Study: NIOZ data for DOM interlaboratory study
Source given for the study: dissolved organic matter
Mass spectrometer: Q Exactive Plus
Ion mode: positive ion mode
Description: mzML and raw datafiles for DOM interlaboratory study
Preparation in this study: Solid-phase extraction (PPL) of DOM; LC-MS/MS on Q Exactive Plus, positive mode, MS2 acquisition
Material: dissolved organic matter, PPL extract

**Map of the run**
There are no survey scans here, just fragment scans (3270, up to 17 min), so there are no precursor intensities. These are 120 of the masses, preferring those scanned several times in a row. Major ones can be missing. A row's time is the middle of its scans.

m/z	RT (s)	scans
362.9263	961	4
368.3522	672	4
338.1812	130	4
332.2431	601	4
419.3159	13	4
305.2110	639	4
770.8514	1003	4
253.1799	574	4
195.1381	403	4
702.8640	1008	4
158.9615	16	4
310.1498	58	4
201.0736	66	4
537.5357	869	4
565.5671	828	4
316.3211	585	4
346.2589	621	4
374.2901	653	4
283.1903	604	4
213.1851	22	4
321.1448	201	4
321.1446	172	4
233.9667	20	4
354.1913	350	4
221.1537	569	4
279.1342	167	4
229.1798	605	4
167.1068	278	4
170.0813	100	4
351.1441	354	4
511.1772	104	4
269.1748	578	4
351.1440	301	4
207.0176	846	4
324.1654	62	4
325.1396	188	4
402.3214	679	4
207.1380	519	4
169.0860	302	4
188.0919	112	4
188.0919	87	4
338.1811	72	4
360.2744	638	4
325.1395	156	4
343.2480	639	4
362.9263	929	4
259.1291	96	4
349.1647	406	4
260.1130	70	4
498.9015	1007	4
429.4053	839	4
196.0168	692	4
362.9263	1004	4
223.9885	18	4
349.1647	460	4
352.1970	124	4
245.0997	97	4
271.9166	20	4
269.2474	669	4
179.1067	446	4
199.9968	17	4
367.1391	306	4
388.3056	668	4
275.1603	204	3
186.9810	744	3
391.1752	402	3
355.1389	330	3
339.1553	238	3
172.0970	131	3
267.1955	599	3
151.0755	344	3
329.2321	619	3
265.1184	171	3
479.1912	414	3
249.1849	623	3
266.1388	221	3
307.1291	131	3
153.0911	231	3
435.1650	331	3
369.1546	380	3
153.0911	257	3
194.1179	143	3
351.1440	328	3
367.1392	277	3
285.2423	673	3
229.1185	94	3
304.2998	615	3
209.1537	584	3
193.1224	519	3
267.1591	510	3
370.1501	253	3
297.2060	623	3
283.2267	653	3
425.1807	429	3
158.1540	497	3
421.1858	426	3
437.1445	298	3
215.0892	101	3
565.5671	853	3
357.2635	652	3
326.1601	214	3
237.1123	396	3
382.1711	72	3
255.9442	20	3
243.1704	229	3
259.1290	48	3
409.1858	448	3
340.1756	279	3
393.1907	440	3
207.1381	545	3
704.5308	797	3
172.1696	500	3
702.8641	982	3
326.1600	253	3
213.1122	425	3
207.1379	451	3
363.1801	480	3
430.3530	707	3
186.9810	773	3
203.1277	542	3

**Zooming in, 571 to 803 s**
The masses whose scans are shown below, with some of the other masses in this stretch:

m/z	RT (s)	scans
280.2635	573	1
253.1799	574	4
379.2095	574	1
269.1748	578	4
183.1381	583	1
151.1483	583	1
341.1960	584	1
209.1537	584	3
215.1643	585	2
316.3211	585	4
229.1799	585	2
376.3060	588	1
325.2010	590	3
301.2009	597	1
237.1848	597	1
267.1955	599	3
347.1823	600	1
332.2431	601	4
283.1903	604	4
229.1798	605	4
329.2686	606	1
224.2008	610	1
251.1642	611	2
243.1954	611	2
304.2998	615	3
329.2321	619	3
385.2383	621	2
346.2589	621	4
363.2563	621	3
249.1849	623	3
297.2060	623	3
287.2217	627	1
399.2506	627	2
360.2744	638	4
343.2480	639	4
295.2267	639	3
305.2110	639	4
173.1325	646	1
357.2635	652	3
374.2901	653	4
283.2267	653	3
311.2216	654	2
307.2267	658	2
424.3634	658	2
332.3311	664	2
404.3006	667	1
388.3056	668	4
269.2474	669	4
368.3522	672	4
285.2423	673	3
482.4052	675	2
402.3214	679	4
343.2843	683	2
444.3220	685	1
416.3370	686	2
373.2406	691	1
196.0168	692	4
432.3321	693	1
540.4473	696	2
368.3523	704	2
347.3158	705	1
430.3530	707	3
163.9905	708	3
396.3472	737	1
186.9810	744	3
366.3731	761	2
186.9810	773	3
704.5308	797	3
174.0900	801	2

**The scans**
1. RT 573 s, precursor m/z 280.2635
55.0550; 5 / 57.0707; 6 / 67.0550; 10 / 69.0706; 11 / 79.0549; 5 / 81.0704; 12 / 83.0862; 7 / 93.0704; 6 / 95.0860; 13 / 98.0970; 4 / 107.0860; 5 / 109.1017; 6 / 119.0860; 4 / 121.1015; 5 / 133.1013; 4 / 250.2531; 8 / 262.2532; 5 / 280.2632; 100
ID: Tentatively the lipid SPB 18:2;O2 (C18H35NO2, [M+H-H2O]+). Confidence 0.65.
Annotated peaks:
  55.0550 C4H7+
  57.0707 C4H9+
  67.0550 C5H7+
  69.0706 C5H9+
  79.0549 C6H7+
  81.0704 C6H9+
  83.0862 C6H11+
  93.0704 C7H9+
  95.0860 C7H11+
  98.0970 C6H12N+
  107.0860 C8H11+
  109.1017 C8H13+
  119.0860 C9H11+
  121.1015 C9H13+
  133.1013 C10H13+
  250.2531 C17H32N+ (CH2O lost)
  262.2532 C18H32N+ (H2O lost)
  280.2632 C18H34NO+ precursor

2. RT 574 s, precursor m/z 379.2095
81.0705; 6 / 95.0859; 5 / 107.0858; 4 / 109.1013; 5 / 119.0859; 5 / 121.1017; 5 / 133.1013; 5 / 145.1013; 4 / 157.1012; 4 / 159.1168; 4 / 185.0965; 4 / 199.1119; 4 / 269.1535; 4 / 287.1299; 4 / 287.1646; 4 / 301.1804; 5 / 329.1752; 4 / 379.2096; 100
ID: Best ion formula, uncertain: C19H32NaO6+. Another ion of the same compound would help confirm this. Confidence 0.56.
Annotated peaks:
  81.0705 C6H9+
  95.0859 C7H11+
  107.0858 C8H11+
  109.1013 C8H13+
  119.0859 C9H11+
  121.1017 C9H13+
  133.1013 C10H13+
  145.1013 C11H13+
  157.1012 C12H13+
  159.1168 C12H15+
  185.0965 C13H13O+
  199.1119 C14H15O+
  269.1535 C18H21O2+
  287.1646 C18H23O3+
  301.1804 C19H25O3+
  379.2096 C19H32NaO6+ precursor

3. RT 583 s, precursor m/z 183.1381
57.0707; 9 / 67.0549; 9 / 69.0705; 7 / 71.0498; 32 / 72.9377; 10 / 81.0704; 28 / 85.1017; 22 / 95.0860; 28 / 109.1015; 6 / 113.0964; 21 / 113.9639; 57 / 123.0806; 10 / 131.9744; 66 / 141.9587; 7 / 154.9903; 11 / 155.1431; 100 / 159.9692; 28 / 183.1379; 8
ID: The ion is C11H19O2+. Confidence 1.00.
Annotated peaks:
  57.0707 C4H9+
  67.0549 C5H7+
  69.0705 C5H9+
  71.0498 C4H7O+
  81.0704 C6H9+
  85.1017 C6H13+ (C5H6O2 lost)
  95.0860 C7H11+ (C4H8O2 lost)
  109.1015 C8H13+ (C3H6O2 lost)
  113.0964 C7H13O+ (C4H6O lost)
  123.0806 C8H11O+ (C3H8O lost)
  155.1431 C10H19O+ (CO lost)
  183.1379 C11H19O2+ precursor

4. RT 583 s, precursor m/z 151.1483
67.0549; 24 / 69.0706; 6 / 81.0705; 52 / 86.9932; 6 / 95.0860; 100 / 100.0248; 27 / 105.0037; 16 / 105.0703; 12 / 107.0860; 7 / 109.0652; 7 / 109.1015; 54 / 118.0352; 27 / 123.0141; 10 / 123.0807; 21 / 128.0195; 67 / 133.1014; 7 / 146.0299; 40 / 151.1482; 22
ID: The ion is C11H19+. Confidence 1.00.
Annotated peaks:
  67.0549 C5H7+ (C6H12 lost)
  69.0706 C5H9+ (C6H10 lost)
  81.0705 C6H9+ (C5H10 lost)
  95.0860 C7H11+ (C4H8 lost)
  107.0860 C8H11+ (C3H8 lost)
  109.1015 C8H13+ (C3H6 lost)
  151.1482 C11H19+ precursor

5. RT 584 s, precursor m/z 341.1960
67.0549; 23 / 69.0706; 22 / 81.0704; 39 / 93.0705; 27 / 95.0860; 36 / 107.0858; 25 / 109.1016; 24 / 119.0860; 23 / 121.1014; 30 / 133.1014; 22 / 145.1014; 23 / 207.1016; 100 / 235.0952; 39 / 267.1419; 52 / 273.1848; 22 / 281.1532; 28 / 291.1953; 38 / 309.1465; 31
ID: Best ion formula, uncertain: C18H29O6+. Confidence 0.86.
Annotated peaks:
  67.0549 C5H7+
  69.0706 C5H9+
  81.0704 C6H9+
  93.0705 C7H9+
  95.0860 C7H11+
  107.0858 C8H11+
  109.1016 C8H13+
  119.0860 C9H11+
  121.1014 C9H13+
  133.1014 C10H13+
  145.1014 C11H13+
  207.1016 C12H15O3+

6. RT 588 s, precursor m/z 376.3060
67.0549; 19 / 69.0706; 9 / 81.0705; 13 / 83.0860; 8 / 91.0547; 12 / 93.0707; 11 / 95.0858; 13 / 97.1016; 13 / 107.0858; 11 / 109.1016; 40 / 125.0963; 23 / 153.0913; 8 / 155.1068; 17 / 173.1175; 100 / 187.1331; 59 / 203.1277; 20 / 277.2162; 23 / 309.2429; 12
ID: Likely formula C20H38O5 ([M+NH4]+, ion C20H42NO5+). Confidence 0.87. Class: Fatty Acyls.
Annotated peaks:
  67.0549 C5H7+
  69.0706 C5H9+
  81.0705 C6H9+
  83.0860 C6H11+
  91.0547 C7H7+
  93.0707 C7H9+
  95.0858 C7H11+
  97.1016 C7H13+
  107.0858 C8H11+
  109.1016 C8H13+
  125.0963 C8H13O+
  153.0913 C9H13O2+
  155.1068 C9H15O2+
  173.1175 C9H17O3+
  187.1331 C10H19O3+
  203.1277 C10H19O4+
  277.2162 C18H29O2+
  309.2429 C19H33O3+

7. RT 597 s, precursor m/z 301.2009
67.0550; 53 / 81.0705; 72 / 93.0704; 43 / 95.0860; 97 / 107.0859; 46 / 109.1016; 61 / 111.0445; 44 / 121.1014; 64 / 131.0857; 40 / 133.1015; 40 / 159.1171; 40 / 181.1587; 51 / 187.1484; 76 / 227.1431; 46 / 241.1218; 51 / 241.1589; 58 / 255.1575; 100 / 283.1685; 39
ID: The ion is C16H29O5+. Another ion of the same compound would help confirm this. Confidence 0.95.
Annotated peaks:
  67.0550 C5H7+
  81.0705 C6H9+
  93.0704 C7H9+
  95.0860 C7H11+
  107.0859 C8H11+
  109.1016 C8H13+
  111.0445 C6H7O2+
  121.1014 C9H13+
  131.0857 C10H11+
  133.1015 C10H13+
  159.1171 C12H15+
  181.1587 C12H21O+
  187.1484 C14H19+

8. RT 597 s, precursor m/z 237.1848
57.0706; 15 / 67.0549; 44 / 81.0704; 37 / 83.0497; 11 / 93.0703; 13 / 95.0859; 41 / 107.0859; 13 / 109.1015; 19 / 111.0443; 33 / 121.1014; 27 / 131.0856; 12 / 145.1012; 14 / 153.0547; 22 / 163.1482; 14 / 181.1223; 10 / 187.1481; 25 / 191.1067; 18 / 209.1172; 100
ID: The ion is C15H25O2+. Confidence 1.00.
Annotated peaks:
  57.0706 C4H9+
  67.0549 C5H7+
  81.0704 C6H9+
  83.0497 C5H7O+
  93.0703 C7H9+
  95.0859 C7H11+
  107.0859 C8H11+
  109.1015 C8H13+
  111.0443 C6H7O2+
  121.1014 C9H13+
  163.1482 C12H19+ (C3H6O2 lost)
  181.1223 C11H17O2+ (C4H8 lost)
  187.1481 C14H19+

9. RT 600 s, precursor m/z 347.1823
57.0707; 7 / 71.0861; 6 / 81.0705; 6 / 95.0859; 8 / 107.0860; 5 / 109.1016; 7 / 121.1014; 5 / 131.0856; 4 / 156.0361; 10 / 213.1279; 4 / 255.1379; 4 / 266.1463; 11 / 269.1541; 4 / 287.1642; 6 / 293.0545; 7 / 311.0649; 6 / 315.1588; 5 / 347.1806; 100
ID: By mass alone: 131.0856 C10H11+, 121.1014 C9H13+, 109.1016 C8H13+, 107.0860 C8H11+, 95.0859 C7H11+, 81.0705 C6H9+, 71.0861 C5H11+.

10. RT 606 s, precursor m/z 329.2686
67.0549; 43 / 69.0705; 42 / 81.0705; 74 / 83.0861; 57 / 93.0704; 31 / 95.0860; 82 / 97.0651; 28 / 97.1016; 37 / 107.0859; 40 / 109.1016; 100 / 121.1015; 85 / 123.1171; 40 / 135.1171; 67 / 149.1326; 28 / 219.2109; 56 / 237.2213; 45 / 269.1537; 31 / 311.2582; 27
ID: Likely formula C19H36O4 ([M+H]+, ion C19H37O4+). Confidence 0.78. Class: Fatty Acyls.
Annotated peaks:
  67.0549 C5H7+
  69.0705 C5H9+
  81.0705 C6H9+
  83.0861 C6H11+
  93.0704 C7H9+
  95.0860 C7H11+
  97.0651 C6H9O+
  97.1016 C7H13+
  107.0859 C8H11+
  109.1016 C8H13+
  121.1015 C9H13+
  123.1171 C9H15+
  135.1171 C10H15+
  149.1326 C11H17+
  219.2109 C16H27+
  237.2213 C16H29O+ (C3H8O3 lost)
  311.2582 C19H35O3+ (H2O lost)

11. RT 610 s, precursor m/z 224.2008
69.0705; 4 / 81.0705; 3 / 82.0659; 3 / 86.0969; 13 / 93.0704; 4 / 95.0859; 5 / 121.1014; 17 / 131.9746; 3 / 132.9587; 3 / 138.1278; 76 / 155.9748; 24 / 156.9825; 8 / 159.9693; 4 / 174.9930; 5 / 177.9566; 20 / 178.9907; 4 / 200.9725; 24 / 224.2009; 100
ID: Likely formula C14H25NO ([M+H]+, ion C14H26NO+). Confidence 0.82.
Annotated peaks:
  69.0705 C5H9+
  81.0705 C6H9+
  86.0969 C5H12N+
  93.0704 C7H9+
  95.0859 C7H11+
  121.1014 C9H13+
  138.1278 C9H16N+ (C5H10O lost)
  224.2009 C14H26NO+ precursor

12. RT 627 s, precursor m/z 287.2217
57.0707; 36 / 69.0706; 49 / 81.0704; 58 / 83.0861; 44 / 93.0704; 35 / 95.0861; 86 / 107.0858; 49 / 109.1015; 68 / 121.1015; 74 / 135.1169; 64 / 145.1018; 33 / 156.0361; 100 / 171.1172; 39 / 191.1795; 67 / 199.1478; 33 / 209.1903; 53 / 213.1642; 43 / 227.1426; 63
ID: Likely formula C16H30O4 ([M+H]+, ion C16H31O4+). Confidence 0.95.
Annotated peaks:
  57.0707 C4H9+
  69.0706 C5H9+
  81.0704 C6H9+
  83.0861 C6H11+
  93.0704 C7H9+
  95.0861 C7H11+
  107.0858 C8H11+
  109.1015 C8H13+
  121.1015 C9H13+
  135.1169 C10H15+
  145.1018 C11H13+
  171.1172 C13H15+
  191.1795 C14H23+
  199.1478 C15H19+
  209.1903 C14H25O+ (C2H6O3 lost)

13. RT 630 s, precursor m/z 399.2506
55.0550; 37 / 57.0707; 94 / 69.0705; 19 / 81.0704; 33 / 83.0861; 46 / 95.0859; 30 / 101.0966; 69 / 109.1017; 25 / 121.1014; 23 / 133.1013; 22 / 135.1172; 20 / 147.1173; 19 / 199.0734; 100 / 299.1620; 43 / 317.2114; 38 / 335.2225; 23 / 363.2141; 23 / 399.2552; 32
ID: Tentatively Tri(butoxyethyl)phosphate, CCCCOCCOP(=O)(OCCOCCCC)OCCOCCCC (C18H39O7P, [M+H]+). Confidence 0.65.
Possible structures for C18H39O7P [M+H]+ (probability):
  Tri(butoxyethyl)phosphate, CCCCOCCOP(=O)(OCCOCCCC)OCCOCCCC (0.65)
  tris[2-(2-methylpropoxy)ethyl] phosphate, CC(C)COCCOP(=O)(OCCOCC(C)C)OCCOCC(C)C (0.03)
  tris(2-butan-2-yloxyethyl) phosphate, CCC(C)OCCOP(=O)(OCCOC(C)CC)OCCOC(C)CC (0.03)
  not listed (0.29)
Annotated peaks:
  55.0550 C4H7+
  57.0707 C4H9+
  69.0705 C5H9+
  81.0704 C6H9+
  83.0861 C6H11+
  95.0859 C7H11+
  101.0966 C6H13O+
  109.1017 C8H13+
  121.1014 C9H13+
  133.1013 C10H13+
  135.1172 C10H15+
  147.1173 C11H15+
  199.0734 C6H16O5P+
  299.1620 C12H28O6P+
  399.2552 C18H40O7P+ precursor

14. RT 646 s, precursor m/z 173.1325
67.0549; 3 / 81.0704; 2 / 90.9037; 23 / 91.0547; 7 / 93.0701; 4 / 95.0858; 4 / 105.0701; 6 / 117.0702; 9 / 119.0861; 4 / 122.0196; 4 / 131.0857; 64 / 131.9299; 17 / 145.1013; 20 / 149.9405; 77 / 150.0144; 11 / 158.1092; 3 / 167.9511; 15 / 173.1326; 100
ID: The ion is C13H17+.

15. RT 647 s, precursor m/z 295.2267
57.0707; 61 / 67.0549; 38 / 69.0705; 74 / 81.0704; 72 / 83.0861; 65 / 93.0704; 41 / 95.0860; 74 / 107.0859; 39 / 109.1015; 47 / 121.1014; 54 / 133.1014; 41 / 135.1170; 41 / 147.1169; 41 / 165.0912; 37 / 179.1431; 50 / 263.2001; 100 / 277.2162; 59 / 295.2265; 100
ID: The ion is C18H31O3+. Confidence 1.00.
Annotated peaks:
  57.0707 C4H9+
  67.0549 C5H7+
  69.0705 C5H9+
  81.0704 C6H9+
  83.0861 C6H11+
  93.0704 C7H9+
  95.0860 C7H11+
  107.0859 C8H11+
  109.1015 C8H13+
  121.1014 C9H13+
  133.1014 C10H13+
  135.1170 C10H15+
  147.1169 C11H15+
  165.0912 C10H13O2+
  179.1431 C12H19O+
  277.2162 C18H29O2+ (H2O lost)
  295.2265 C18H31O3+ precursor

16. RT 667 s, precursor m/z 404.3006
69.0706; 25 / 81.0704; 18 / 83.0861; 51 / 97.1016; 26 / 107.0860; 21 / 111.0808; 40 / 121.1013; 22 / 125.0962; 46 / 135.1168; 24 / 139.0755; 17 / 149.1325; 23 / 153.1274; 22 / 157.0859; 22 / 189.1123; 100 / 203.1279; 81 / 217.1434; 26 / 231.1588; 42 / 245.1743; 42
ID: Likely formula C21H38O6 ([M+NH4]+, ion C21H42NO6+). Confidence 0.89.
Annotated peaks:
  69.0706 C5H9+
  81.0704 C6H9+
  83.0861 C6H11+
  97.1016 C7H13+
  107.0860 C8H11+
  111.0808 C7H11O+
  121.1013 C9H13+
  125.0962 C8H13O+
  135.1168 C10H15+
  139.0755 C8H11O2+
  149.1325 C11H17+
  153.1274 C10H17O+
  157.0859 C8H13O3+
  189.1123 C9H17O4+
  203.1279 C10H19O4+
  217.1434 C11H21O4+
  231.1588 C12H23O4+

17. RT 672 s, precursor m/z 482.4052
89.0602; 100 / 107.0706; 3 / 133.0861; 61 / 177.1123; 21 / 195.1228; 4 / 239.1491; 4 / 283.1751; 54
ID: Likely formula C25H52O7 ([M+NH4]+, ion C25H56NO7+). Confidence 0.89.
Possible structures for C25H52O7 [M+NH4]+ (probability):
  CCCCCCCCCCCCCOCCOCCOCCOCCOCCOCCO (0.27)
  CCCCCCCCCCCC(C)OCCOCCOCCOCCOCCOCCO (in silico) (0.08)
  not listed (0.65)
Annotated peaks:
  283.1751 C12H27O7+

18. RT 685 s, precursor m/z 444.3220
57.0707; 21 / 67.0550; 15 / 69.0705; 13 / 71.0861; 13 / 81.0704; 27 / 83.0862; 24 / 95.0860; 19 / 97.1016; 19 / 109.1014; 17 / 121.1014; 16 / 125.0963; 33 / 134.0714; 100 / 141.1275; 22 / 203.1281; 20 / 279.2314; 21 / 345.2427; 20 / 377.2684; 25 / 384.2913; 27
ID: Candidate ion formulas, none certain: C26H42N3O3+, score 0.58. Top candidate: [M+H]+ of C26H41N3O3. Assuming C26H42N3O3+: assigned product ions: 384.2913 C25H38NO2+, 345.2427 C22H33O3+, 141.1275 C9H17O+, 134.0714 C7H8N3+, 125.0963 C8H13O+, 121.1014 C9H13+, 109.1014 C8H13+, 97.1016 C7H13+, 95.0860 C7H11+, 83.0862 C6H11+, 81.0704 C6H9+, 71.0861 C5H11+, 69.0705 C5H9+, 67.0550 C5H7+, 57.0707 C4H9+.

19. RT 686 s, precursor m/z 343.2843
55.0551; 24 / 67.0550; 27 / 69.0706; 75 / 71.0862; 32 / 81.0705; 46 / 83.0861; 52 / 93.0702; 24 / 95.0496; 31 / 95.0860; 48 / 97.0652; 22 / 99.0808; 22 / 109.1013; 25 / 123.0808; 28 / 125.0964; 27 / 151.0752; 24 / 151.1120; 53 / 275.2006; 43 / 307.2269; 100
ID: Likely formula C20H38O4 ([M+H]+, ion C20H39O4+). Confidence 0.92.
Annotated peaks:
  55.0551 C4H7+
  67.0550 C5H7+
  69.0706 C5H9+
  71.0862 C5H11+
  81.0705 C6H9+
  83.0861 C6H11+
  93.0702 C7H9+
  95.0496 C6H7O+
  95.0860 C7H11+
  97.0652 C6H9O+
  99.0808 C6H11O+
  109.1013 C8H13+
  123.0808 C8H11O+
  125.0964 C8H13O+
  151.0752 C9H11O2+
  151.1120 C10H15O+

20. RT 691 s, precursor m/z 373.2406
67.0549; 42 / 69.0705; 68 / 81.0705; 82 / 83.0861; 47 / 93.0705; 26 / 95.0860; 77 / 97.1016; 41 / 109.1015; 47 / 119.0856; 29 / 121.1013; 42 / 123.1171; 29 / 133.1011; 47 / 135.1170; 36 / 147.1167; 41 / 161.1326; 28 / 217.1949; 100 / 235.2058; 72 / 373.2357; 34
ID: By mass alone: 161.1326 C12H17+, 135.1170 C10H15+, 123.1171 C9H15+, 121.1013 C9H13+, 119.0856 C9H11+, 109.1015 C8H13+, 97.1016 C7H13+, 95.0860 C7H11+, 93.0705 C7H9+, 83.0861 C6H11+, 81.0705 C6H9+, 69.0705 C5H9+.

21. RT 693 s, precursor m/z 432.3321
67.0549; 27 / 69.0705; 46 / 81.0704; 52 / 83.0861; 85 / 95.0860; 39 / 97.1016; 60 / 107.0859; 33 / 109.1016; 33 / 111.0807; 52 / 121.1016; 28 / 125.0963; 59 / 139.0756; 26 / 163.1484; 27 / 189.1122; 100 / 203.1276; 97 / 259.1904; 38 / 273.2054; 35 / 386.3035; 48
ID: Likely formula C23H42O6 ([M+NH4]+, ion C23H46NO6+). Confidence 0.86.
Annotated peaks:
  67.0549 C5H7+
  69.0705 C5H9+
  81.0704 C6H9+
  83.0861 C6H11+
  95.0860 C7H11+
  97.1016 C7H13+
  107.0859 C8H11+
  109.1016 C8H13+
  111.0807 C7H11O+
  121.1016 C9H13+
  125.0963 C8H13O+
  139.0756 C8H11O2+
  163.1484 C12H19+
  189.1122 C9H17O4+
  203.1276 C10H19O4+
  259.1904 C14H27O4+

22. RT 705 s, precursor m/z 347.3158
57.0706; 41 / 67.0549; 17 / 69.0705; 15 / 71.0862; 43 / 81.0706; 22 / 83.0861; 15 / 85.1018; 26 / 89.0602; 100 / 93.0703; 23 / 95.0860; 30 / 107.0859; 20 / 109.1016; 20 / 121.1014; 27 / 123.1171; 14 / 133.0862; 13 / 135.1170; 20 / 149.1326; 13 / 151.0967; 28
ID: Tentatively 2-[2-(2-tetradecoxyethoxy)ethoxy]ethanol, CCCCCCCCCCCCCCOCCOCCOCCO or a related isomer (C20H42O4, [M+H]+). Confidence 0.50. Class: Organooxygen compounds.
Annotated peaks:
  57.0706 C4H9+
  67.0549 C5H7+
  69.0705 C5H9+
  71.0862 C5H11+
  81.0706 C6H9+
  83.0861 C6H11+
  85.1018 C6H13+
  93.0703 C7H9+
  95.0860 C7H11+
  107.0859 C8H11+
  109.1016 C8H13+
  121.1014 C9H13+
  123.1171 C9H15+
  135.1170 C10H15+
  149.1326 C11H17+
  151.0967 C6H15O4+

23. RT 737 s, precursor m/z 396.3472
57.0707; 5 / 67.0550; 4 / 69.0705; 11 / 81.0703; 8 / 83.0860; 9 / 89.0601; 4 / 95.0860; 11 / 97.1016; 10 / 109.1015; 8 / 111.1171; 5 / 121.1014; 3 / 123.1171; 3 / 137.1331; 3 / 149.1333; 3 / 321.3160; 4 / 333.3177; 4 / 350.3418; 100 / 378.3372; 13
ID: Tentatively the lipid FA 18:1 amide of leucine (C24H45NO3, [M+H]+). Confidence 0.52.
Annotated peaks:
  57.0707 C4H9+
  69.0705 C5H9+
  81.0703 C6H9+
  83.0860 C6H11+
  95.0860 C7H11+
  97.1016 C7H13+
  109.1015 C8H13+
  111.1171 C8H15+
  321.3160 C22H41O+ (C2H5NO2 lost)
  350.3418 C23H44NO+ (CH2O2 lost)
  378.3372 C24H44NO2+ (H2O lost)

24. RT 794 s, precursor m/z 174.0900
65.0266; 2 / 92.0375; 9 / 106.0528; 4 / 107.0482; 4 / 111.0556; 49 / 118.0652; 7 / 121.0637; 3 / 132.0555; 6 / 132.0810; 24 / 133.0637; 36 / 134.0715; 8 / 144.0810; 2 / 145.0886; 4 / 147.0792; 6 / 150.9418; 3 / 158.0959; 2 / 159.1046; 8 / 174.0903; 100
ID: Neutral losses: HCN to 147.0792, C2H2O to 132.0810. By mass alone: 134.0715 C7H8N3+, 132.0810 C9H10N+, 132.0555 C7H6N3+, 118.0652 C8H8N+.

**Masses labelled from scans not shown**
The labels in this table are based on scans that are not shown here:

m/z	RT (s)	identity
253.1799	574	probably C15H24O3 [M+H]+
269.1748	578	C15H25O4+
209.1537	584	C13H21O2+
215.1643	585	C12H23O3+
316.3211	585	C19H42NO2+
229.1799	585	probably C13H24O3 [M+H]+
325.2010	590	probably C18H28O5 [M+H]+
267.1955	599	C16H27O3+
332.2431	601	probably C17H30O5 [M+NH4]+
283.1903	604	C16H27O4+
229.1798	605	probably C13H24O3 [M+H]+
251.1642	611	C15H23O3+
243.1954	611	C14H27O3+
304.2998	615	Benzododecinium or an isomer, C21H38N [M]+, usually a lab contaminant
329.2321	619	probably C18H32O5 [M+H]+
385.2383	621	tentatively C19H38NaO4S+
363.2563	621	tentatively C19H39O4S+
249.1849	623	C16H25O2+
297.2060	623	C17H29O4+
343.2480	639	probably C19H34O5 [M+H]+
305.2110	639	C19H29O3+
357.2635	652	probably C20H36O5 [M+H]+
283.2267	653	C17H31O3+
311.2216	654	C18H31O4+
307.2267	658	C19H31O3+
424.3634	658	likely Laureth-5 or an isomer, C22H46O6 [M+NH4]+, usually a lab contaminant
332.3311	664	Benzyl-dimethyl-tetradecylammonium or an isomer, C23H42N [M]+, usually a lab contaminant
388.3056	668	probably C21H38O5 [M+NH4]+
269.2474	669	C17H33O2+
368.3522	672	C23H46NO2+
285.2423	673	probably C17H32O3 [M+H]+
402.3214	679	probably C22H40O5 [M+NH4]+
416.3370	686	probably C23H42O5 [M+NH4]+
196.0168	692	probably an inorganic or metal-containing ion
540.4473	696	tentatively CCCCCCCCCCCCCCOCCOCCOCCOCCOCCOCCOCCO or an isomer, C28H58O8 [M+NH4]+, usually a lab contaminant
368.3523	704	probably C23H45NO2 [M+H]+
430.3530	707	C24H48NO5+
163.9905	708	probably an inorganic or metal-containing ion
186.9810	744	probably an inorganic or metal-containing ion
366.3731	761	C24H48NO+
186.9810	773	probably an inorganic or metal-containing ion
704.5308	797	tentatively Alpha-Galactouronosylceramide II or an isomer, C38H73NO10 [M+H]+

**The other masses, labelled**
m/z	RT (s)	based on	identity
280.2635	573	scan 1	tentatively SPB 18:2;O2, C18H35NO2 [M+H-H2O]+
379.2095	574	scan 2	tentatively C19H32NaO6+
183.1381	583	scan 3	C11H19O2+
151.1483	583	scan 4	C11H19+
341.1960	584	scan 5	tentatively C18H29O6+
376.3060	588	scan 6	probably C20H38O5 [M+NH4]+
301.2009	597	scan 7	probably C16H29O5+
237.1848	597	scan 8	C15H25O2+
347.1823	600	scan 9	unassigned
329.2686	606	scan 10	probably C19H36O4 [M+H]+
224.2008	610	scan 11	probably C14H25NO [M+H]+
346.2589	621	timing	probably [M+NH4]+ of the molecule that gives 329.2321 (C18H32O5)
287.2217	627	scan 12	probably C16H30O4 [M+H]+
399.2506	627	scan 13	tentatively Tri(butoxyethyl)phosphate, C18H39O7P [M+H]+, usually a lab contaminant
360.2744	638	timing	probably [M+NH4]+ of the molecule that gives 343.2480 (C19H34O5)
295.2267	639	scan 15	C18H31O3+
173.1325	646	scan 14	probably C13H17+
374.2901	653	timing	probably [M+NH4]+ of the molecule that gives 357.2635 (C20H36O5)
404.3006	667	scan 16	probably C21H38O6 [M+NH4]+
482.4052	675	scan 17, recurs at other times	probably C25H52O7 [M+NH4]+ (perhaps background, or a peak's tail)
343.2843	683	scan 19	probably C20H38O4 [M+H]+
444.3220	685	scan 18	unassigned
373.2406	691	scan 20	unassigned
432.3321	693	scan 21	probably C23H42O6 [M+NH4]+
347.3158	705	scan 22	tentatively 2-[2-(2-tetradecoxyethoxy)ethoxy]ethanol or an isomer, C20H42O4 [M+H]+, usually a lab contaminant
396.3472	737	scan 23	tentatively FA 18:1 amide of leucine, C24H45NO3 [M+H]+
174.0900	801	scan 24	unassigned

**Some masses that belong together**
- At 619 s, 2 masses probably come from one molecule, C18H32O5: 329.2321 [M+H]+ and 346.2589 [M+NH4]+.
- At 639 s, 2 masses probably come from one molecule, C19H34O5: 343.2480 [M+H]+ and 360.2744 [M+NH4]+.
- At 652 s, 2 masses probably come from one molecule, C20H36O5: 357.2635 [M+H]+ and 374.2901 [M+NH4]+.